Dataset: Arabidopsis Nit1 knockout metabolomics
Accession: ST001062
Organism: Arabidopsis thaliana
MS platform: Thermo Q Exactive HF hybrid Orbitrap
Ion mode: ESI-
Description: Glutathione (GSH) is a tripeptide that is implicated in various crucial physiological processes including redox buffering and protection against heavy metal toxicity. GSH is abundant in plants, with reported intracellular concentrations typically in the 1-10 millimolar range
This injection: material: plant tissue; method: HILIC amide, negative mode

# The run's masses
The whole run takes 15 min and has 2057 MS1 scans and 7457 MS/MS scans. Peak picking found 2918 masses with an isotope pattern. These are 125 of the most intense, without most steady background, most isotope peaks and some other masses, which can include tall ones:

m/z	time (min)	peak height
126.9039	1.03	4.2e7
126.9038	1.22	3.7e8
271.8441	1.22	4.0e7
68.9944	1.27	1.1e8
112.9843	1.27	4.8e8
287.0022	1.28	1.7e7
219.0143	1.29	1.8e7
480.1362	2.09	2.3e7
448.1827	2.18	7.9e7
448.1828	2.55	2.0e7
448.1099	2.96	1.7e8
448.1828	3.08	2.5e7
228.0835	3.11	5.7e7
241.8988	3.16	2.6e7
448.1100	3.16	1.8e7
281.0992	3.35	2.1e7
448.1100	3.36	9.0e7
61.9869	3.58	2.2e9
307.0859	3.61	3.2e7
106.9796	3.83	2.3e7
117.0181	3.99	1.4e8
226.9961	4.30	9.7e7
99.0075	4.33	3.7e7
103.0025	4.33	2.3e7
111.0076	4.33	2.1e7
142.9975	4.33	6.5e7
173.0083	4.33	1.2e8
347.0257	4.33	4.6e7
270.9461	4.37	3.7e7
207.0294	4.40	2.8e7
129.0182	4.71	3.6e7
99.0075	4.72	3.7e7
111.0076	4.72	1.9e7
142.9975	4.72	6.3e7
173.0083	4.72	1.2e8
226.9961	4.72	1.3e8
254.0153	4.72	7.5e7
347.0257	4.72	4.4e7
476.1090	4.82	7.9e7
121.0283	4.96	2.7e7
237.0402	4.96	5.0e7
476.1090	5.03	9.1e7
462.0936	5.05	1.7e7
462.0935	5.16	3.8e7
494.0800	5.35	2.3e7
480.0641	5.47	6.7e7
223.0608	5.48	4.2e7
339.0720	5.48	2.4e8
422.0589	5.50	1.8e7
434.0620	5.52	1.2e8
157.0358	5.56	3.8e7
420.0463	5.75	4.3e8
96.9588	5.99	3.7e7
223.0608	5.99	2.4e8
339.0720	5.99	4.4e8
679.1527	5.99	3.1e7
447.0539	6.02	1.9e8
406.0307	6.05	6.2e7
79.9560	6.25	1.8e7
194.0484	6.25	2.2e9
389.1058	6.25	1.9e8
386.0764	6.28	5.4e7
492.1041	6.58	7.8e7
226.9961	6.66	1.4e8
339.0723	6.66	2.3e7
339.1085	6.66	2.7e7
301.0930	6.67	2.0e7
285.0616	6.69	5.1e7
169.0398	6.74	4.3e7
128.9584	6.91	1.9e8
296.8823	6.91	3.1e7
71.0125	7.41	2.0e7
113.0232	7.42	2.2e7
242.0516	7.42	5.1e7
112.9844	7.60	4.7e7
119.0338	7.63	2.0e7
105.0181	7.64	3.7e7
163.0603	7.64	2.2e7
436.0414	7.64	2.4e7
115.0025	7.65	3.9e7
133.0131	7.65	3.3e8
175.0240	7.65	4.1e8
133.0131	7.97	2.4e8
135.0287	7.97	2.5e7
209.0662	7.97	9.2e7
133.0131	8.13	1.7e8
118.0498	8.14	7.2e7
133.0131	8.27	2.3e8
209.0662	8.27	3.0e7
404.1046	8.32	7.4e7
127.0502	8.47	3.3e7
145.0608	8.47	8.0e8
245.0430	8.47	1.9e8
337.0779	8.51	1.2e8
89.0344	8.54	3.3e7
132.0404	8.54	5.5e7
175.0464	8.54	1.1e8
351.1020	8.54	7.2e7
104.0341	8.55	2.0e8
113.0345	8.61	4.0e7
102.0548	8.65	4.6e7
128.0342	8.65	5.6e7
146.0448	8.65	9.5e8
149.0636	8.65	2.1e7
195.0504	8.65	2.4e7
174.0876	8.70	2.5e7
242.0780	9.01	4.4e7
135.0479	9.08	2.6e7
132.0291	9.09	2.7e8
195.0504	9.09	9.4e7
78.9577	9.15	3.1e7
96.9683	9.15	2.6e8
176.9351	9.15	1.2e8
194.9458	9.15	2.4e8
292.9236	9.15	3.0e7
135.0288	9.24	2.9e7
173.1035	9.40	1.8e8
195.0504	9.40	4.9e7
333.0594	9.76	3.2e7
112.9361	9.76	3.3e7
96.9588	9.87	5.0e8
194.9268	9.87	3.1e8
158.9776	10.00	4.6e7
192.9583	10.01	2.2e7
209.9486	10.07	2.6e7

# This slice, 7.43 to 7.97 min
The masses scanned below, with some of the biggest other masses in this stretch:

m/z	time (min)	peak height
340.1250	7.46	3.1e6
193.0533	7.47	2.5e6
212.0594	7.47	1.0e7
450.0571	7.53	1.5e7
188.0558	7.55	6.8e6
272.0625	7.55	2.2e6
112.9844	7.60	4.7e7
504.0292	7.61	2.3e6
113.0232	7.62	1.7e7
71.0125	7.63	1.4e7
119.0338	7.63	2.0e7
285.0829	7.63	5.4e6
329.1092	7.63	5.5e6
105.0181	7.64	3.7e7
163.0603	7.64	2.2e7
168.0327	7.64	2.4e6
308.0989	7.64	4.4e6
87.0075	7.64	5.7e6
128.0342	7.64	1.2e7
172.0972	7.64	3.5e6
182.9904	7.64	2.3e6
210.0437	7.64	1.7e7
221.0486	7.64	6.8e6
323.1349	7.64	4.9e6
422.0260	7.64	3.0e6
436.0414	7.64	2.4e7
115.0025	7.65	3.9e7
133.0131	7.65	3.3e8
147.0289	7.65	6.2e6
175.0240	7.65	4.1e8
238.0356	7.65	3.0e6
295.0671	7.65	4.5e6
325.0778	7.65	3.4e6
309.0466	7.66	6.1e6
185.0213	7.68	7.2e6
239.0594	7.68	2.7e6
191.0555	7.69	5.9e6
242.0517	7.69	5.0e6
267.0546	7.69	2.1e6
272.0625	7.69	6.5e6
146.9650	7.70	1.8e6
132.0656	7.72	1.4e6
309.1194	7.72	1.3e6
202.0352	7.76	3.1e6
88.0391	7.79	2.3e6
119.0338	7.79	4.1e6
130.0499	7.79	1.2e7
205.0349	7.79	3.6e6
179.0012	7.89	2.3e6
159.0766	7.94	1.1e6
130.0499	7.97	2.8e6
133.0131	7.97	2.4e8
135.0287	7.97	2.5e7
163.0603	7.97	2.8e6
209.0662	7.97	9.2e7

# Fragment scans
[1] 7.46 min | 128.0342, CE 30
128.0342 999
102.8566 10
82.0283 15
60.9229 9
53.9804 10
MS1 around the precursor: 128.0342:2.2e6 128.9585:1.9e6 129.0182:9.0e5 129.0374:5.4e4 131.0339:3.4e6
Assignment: Neutral losses: CH2O2 to 82.0283. Ion formula C5H6NO3-; adduct and structure open. A better scan would help confirm this.

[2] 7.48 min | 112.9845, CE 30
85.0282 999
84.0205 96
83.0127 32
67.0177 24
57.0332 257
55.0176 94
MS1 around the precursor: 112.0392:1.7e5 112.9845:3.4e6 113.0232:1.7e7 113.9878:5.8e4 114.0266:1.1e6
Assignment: Formula: undetermined. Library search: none. The spectrum may be mixed.

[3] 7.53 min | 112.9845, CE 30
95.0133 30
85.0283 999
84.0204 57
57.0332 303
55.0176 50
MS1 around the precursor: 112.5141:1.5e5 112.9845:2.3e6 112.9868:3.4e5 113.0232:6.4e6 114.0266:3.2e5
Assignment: Formula: undetermined. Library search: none. The spectrum may be mixed.

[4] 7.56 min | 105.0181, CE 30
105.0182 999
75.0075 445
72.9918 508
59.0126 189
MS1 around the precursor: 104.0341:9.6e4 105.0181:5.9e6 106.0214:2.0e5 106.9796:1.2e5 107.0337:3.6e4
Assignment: Neutral losses: CH2O to 75.0075, CH4O to 72.9918, CH2O2 to 59.0126. Fragments: 75.0075 C2H3O3-, 72.9918 C2HO3-, 59.0126 C2H3O2-. Ion formula probably C3H5O4-.

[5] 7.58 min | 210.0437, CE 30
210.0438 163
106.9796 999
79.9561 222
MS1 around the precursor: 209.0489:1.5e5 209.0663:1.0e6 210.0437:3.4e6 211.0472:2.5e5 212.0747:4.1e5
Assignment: Likely formula C6H13NO5S ([M-H]-, ion C6H12NO5S-). Likely class: Organic sulfonic acids and derivatives.
Possible structures for C6H13NO5S [M-H]- (probability):
- O=S(=O)(O)CC[N+]1([O-])CCOCC1 (in silico): 0.12
- CCON(CCS(=O)(=O)O)C(C)=O (in silico): 0.03
- not listed: 0.85

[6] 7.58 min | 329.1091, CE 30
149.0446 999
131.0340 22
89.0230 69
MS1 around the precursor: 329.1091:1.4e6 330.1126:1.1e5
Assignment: Neutral losses: C6H12O6 to 149.0446. Fragments with one fitting formula: 89.0230 C3H5O3-. Formula: undetermined. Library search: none.

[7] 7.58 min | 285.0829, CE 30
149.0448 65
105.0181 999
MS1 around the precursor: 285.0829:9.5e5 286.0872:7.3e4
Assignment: Neutral losses: C6H12O6 to 105.0181. Fragments: 149.0448 C5H9O5-, 105.0181 C3H5O4-. Tentatively O=C(OC(O)C(O)C(O)C(O)C(O)CO)C(O)CO or a related isomer (C9H18O10, [M-H]-).
Possible structures (probability):
- O=C(OC(O)C(O)C(O)C(O)C(O)CO)C(O)CO as [M-H]-: 0.39
- O=C(OCC(O)C(O)C(O)CO)C(O)CO as [M+HCOO]- (in silico): 0.06
- 3-(1,2,3,4,5,6-hexahydroxyhexoxy)-2-hydroxypropanoic acid, O=C(O)C(O)COC(O)C(O)C(O)C(O)C(O)CO as [M-H]-: 0.05
- not listed: 0.50

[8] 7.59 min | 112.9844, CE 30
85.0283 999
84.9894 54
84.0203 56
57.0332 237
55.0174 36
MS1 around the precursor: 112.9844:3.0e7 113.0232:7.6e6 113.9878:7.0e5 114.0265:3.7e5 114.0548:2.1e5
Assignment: Ion formula C2F3O2-; adduct and structure open. Some main peaks are unassigned, so the spectrum may be mixed.

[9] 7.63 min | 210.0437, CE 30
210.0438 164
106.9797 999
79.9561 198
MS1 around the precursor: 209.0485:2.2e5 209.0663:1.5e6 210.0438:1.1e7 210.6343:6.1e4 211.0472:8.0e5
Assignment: Likely formula C6H13NO5S ([M-H]-, ion C6H12NO5S-). Likely class: Organic sulfonic acids and derivatives.
Possible structures for C6H13NO5S [M-H]- (probability):
- O=S(=O)(O)CC[N+]1([O-])CCOCC1 (in silico): 0.12
- CCON(CCS(=O)(=O)O)C(C)=O (in silico): 0.03
- not listed: 0.85

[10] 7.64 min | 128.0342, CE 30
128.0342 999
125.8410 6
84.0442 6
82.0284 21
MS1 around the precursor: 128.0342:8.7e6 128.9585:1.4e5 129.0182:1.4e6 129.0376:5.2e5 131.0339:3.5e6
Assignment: Neutral losses: CO2 to 84.0442, CH2O2 to 82.0284. Ion formula probably C5H6NO3-. A better scan would help confirm this.

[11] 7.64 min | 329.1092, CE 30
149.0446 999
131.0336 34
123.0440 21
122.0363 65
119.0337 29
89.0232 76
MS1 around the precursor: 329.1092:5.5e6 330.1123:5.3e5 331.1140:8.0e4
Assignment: Neutral losses: C6H12O6 to 149.0446. Fragments with one fitting formula: 89.0232 C3H5O3-. Formula candidates: C12H17N4O7- 0.10. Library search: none.

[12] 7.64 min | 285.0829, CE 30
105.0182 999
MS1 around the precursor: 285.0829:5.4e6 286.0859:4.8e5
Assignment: Neutral losses: C6H12O6 to 105.0182. Tentatively O=C(OC(O)C(O)C(O)C(O)C(O)CO)C(O)CO or a related isomer (C9H18O10, [M-H]-).
Possible structures (probability):
- O=C(OC(O)C(O)C(O)C(O)C(O)CO)C(O)CO as [M-H]-: 0.39
- O=C(OCC(O)C(O)C(O)CO)C(O)CO as [M+HCOO]- (in silico): 0.06
- 3-(1,2,3,4,5,6-hexahydroxyhexoxy)-2-hydroxypropanoic acid, O=C(O)C(O)COC(O)C(O)C(O)C(O)C(O)CO as [M-H]-: 0.05
- not listed: 0.50

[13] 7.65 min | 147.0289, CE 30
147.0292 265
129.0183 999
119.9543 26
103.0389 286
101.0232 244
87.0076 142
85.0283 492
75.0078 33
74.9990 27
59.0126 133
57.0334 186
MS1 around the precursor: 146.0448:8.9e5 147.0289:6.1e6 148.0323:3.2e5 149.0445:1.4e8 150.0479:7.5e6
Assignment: Neutral losses: CO2 to 103.0389, CH2O2 to 101.0232, C2H4O2 to 87.0076. Ion formula probably C5H7O5-. A better scan would help confirm this.

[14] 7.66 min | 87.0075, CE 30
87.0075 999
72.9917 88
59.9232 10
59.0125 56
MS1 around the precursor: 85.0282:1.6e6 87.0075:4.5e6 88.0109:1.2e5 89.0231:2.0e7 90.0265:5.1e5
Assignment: Appears at about the same time as scan 13, which has this ion among its fragments, so it may be a piece formed before the scan. Without that clue: Neutral losses: CO to 59.0125. Assigned ions: 72.9917 C2HO3-, 59.0125 C2H3O2-. Ion formula probably C3H3O3-.

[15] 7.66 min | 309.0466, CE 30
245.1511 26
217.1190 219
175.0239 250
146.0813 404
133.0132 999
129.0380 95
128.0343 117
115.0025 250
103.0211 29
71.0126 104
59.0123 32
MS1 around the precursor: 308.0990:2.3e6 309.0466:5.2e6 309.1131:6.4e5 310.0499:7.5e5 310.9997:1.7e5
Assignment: Neutral losses: C6H8O6 to 133.0132. Peaks explained: 175.0239 C6H7O6-, 133.0132 C4H5O5-. Ion formula probably C10H13O11-.

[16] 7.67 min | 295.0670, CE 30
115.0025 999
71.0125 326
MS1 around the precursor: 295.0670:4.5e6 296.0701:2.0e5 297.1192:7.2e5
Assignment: Neutral losses: C6H12O6 to 115.0025. Fragment formulas: 115.0025 C4H3O4-, 71.0125 C3H3O2-. Likely formula C10H16O10 ([M-H]-, ion C10H15O10-).
Possible structures for C10H16O10 [M-H]- (probability):
- O=C(O)C=CC(=O)OC(O)C(O)C(O)C(O)C(O)CO: 0.14
- Malic acid-1-O-glucopyranoside, O=C(O)CC(OC1OC(CO)C(O)C(O)C1O)C(=O)O: 0.07
- O=CC(OC(=O)C(O)CC(=O)O)C(O)C(O)C(O)CO: 0.03
- not listed: 0.76

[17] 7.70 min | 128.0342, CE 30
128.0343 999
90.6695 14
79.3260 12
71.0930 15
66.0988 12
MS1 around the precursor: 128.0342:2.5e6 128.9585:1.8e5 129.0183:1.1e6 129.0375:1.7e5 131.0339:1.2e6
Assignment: Ion formula probably C5H6NO3-. A better scan would help confirm this.

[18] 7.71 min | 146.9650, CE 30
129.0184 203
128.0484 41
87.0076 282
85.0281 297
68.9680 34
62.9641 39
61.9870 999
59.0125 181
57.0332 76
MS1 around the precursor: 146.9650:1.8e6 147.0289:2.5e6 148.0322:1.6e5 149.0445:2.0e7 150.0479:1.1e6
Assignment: Reads as inorganic or metal-containing ion. A better scan would help confirm this. The spectrum may be mixed.

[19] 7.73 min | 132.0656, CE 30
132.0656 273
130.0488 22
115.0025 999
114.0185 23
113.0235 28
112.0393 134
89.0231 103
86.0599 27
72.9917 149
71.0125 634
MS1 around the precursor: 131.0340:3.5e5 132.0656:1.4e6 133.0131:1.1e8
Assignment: Neutral losses: C3H9N to 72.9917. Fragments: 89.0231 C3H5O3-, 72.9917 C2HO3-, 71.0125 C3H3O2-. Ion formula probably C5H10NO3-.

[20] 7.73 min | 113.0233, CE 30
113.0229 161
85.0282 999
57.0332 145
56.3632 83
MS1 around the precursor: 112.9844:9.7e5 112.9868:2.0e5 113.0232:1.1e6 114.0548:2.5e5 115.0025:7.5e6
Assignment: Neutral losses: CO to 85.0282. Peaks explained: 85.0282 C4H5O2-, 57.0332 C3H5O-. Likely formula C5H6O3 ([M-H]-, ion C5H5O3-). Likely class: Organooxygen compounds. The spectrum may be mixed.
Possible structures for C5H6O3 [M-H]- (probability):
- CC1=C(O)C(=O)CO1: 0.31
- 3-hydroxy-2-oxopent-3-enal, CC=C(O)C(=O)C=O: 0.05
- 5-hydroxy-2-oxopent-3-enal, O=CC(=O)C=CCO: 0.04
- CC1=COC(O)C1=O (in silico): 0.03
- not listed: 0.57

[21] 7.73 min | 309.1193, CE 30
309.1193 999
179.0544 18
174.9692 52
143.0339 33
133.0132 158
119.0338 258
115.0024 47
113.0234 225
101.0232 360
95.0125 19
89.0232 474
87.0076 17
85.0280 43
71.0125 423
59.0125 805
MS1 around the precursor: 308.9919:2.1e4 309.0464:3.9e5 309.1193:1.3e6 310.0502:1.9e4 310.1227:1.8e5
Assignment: Formula candidates: C12H21O9- 0.87; C13H17N4O5- 0.09. If right, neutral C12H22O9, [M-H]-. Assuming C12H21O9-: fragment formulas: 89.0232 C3H5O3-, 71.0125 C3H3O2-, 59.0125 C2H3O2-. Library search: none.

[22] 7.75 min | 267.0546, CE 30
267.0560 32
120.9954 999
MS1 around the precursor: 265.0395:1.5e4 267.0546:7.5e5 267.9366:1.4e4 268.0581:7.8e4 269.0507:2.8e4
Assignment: Neutral losses: C6H10O4 to 120.9954. Ion formula probably C9H15O7S-. Likely class: Carboxylic acids and derivatives.

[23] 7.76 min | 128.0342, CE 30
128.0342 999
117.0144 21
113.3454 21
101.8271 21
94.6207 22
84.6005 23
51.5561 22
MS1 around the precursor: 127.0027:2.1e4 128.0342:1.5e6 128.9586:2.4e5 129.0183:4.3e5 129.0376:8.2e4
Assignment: Ion formula C5H6NO3-; adduct and structure open. A better scan would help confirm this.

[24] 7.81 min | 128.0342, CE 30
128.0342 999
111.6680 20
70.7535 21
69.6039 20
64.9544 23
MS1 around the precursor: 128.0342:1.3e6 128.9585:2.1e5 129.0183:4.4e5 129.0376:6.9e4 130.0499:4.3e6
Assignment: Ion formula C5H6NO3-; adduct and structure open. A better scan would help confirm this.

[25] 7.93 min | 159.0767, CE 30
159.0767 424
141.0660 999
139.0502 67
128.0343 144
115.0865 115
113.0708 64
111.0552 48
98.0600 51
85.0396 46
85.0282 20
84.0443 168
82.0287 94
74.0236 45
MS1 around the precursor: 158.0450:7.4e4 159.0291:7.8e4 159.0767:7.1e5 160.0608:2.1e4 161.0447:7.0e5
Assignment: Assigned product ions: 141.0660 C6H9N2O2-, 84.0443 C4H6NO-. Level 3: related to the [M-H]- ion of Theanine, CCNC(=O)CCC(N)C(=O)O, with -CH2 (-14.0157 Da). Formula C6H12N2O3, [M-H]-. Suggests one CH2 fewer (demethylated form or lower homolog). The link is tentative.

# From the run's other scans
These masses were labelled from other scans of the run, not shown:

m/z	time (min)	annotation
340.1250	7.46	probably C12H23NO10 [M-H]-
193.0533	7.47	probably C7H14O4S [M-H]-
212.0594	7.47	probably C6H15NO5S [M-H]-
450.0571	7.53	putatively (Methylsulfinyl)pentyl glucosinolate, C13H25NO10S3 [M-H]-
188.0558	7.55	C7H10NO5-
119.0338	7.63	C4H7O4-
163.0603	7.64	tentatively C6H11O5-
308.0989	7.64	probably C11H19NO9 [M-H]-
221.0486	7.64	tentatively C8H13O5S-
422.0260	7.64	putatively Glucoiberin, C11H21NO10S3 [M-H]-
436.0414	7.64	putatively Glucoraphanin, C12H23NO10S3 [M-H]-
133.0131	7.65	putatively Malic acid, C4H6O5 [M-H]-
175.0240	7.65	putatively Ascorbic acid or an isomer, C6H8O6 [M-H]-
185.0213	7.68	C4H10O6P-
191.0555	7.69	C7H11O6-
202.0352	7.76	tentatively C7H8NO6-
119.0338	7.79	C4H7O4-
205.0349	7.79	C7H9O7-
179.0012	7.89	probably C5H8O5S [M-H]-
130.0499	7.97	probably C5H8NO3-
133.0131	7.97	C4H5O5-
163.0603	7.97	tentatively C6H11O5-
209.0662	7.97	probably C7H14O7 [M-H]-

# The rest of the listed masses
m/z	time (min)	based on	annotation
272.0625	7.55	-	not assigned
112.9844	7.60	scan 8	probably C2F3O2- (the spectrum may be mixed)
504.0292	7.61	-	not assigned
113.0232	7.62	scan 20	probably C5H6O3 [M-H]- (the spectrum may be mixed)
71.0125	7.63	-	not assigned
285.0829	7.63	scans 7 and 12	tentatively O=C(OC(O)C(O)C(O)C(O)C(O)CO)C(O)CO or an isomer, C9H18O10 [M-H]-
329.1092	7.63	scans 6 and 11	not assigned
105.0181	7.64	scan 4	tentatively C3H5O4-
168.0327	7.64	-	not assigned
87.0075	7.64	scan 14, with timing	C3H3O3-, probably an in-source fragment of the molecule that gives 147.0289 (tentatively C5H7O5-)
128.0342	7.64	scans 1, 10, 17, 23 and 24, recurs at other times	probably C5H6NO3- (perhaps background, or a peak's tail)
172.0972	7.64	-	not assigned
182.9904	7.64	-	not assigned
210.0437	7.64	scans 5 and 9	probably C6H13NO5S [M-H]-
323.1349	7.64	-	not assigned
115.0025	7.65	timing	probably [M-H-H2O]- of the molecule that gives 133.0131 (putatively Malic acid)
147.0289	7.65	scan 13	tentatively C5H7O5-
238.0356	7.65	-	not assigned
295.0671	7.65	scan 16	probably C10H16O10 [M-H]-
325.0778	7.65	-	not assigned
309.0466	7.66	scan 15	tentatively C10H13O11-
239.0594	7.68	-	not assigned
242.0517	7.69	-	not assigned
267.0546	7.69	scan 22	tentatively C9H15O7S-
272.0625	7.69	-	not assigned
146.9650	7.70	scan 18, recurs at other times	probably an inorganic or metal-containing ion (perhaps background, or a peak's tail)
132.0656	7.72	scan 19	tentatively C5H10NO3-
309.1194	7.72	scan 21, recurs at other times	not assigned (perhaps background, or a peak's tail)
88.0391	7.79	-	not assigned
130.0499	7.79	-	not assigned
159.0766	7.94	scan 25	probably C6H12N2O3 [M-H]-
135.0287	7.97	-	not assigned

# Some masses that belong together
- At 7.65 min, 2 masses probably come from one molecule, putatively Malic acid (C4H6O5): 133.0131 [M-H]- and 115.0025 [M-H-H2O]-.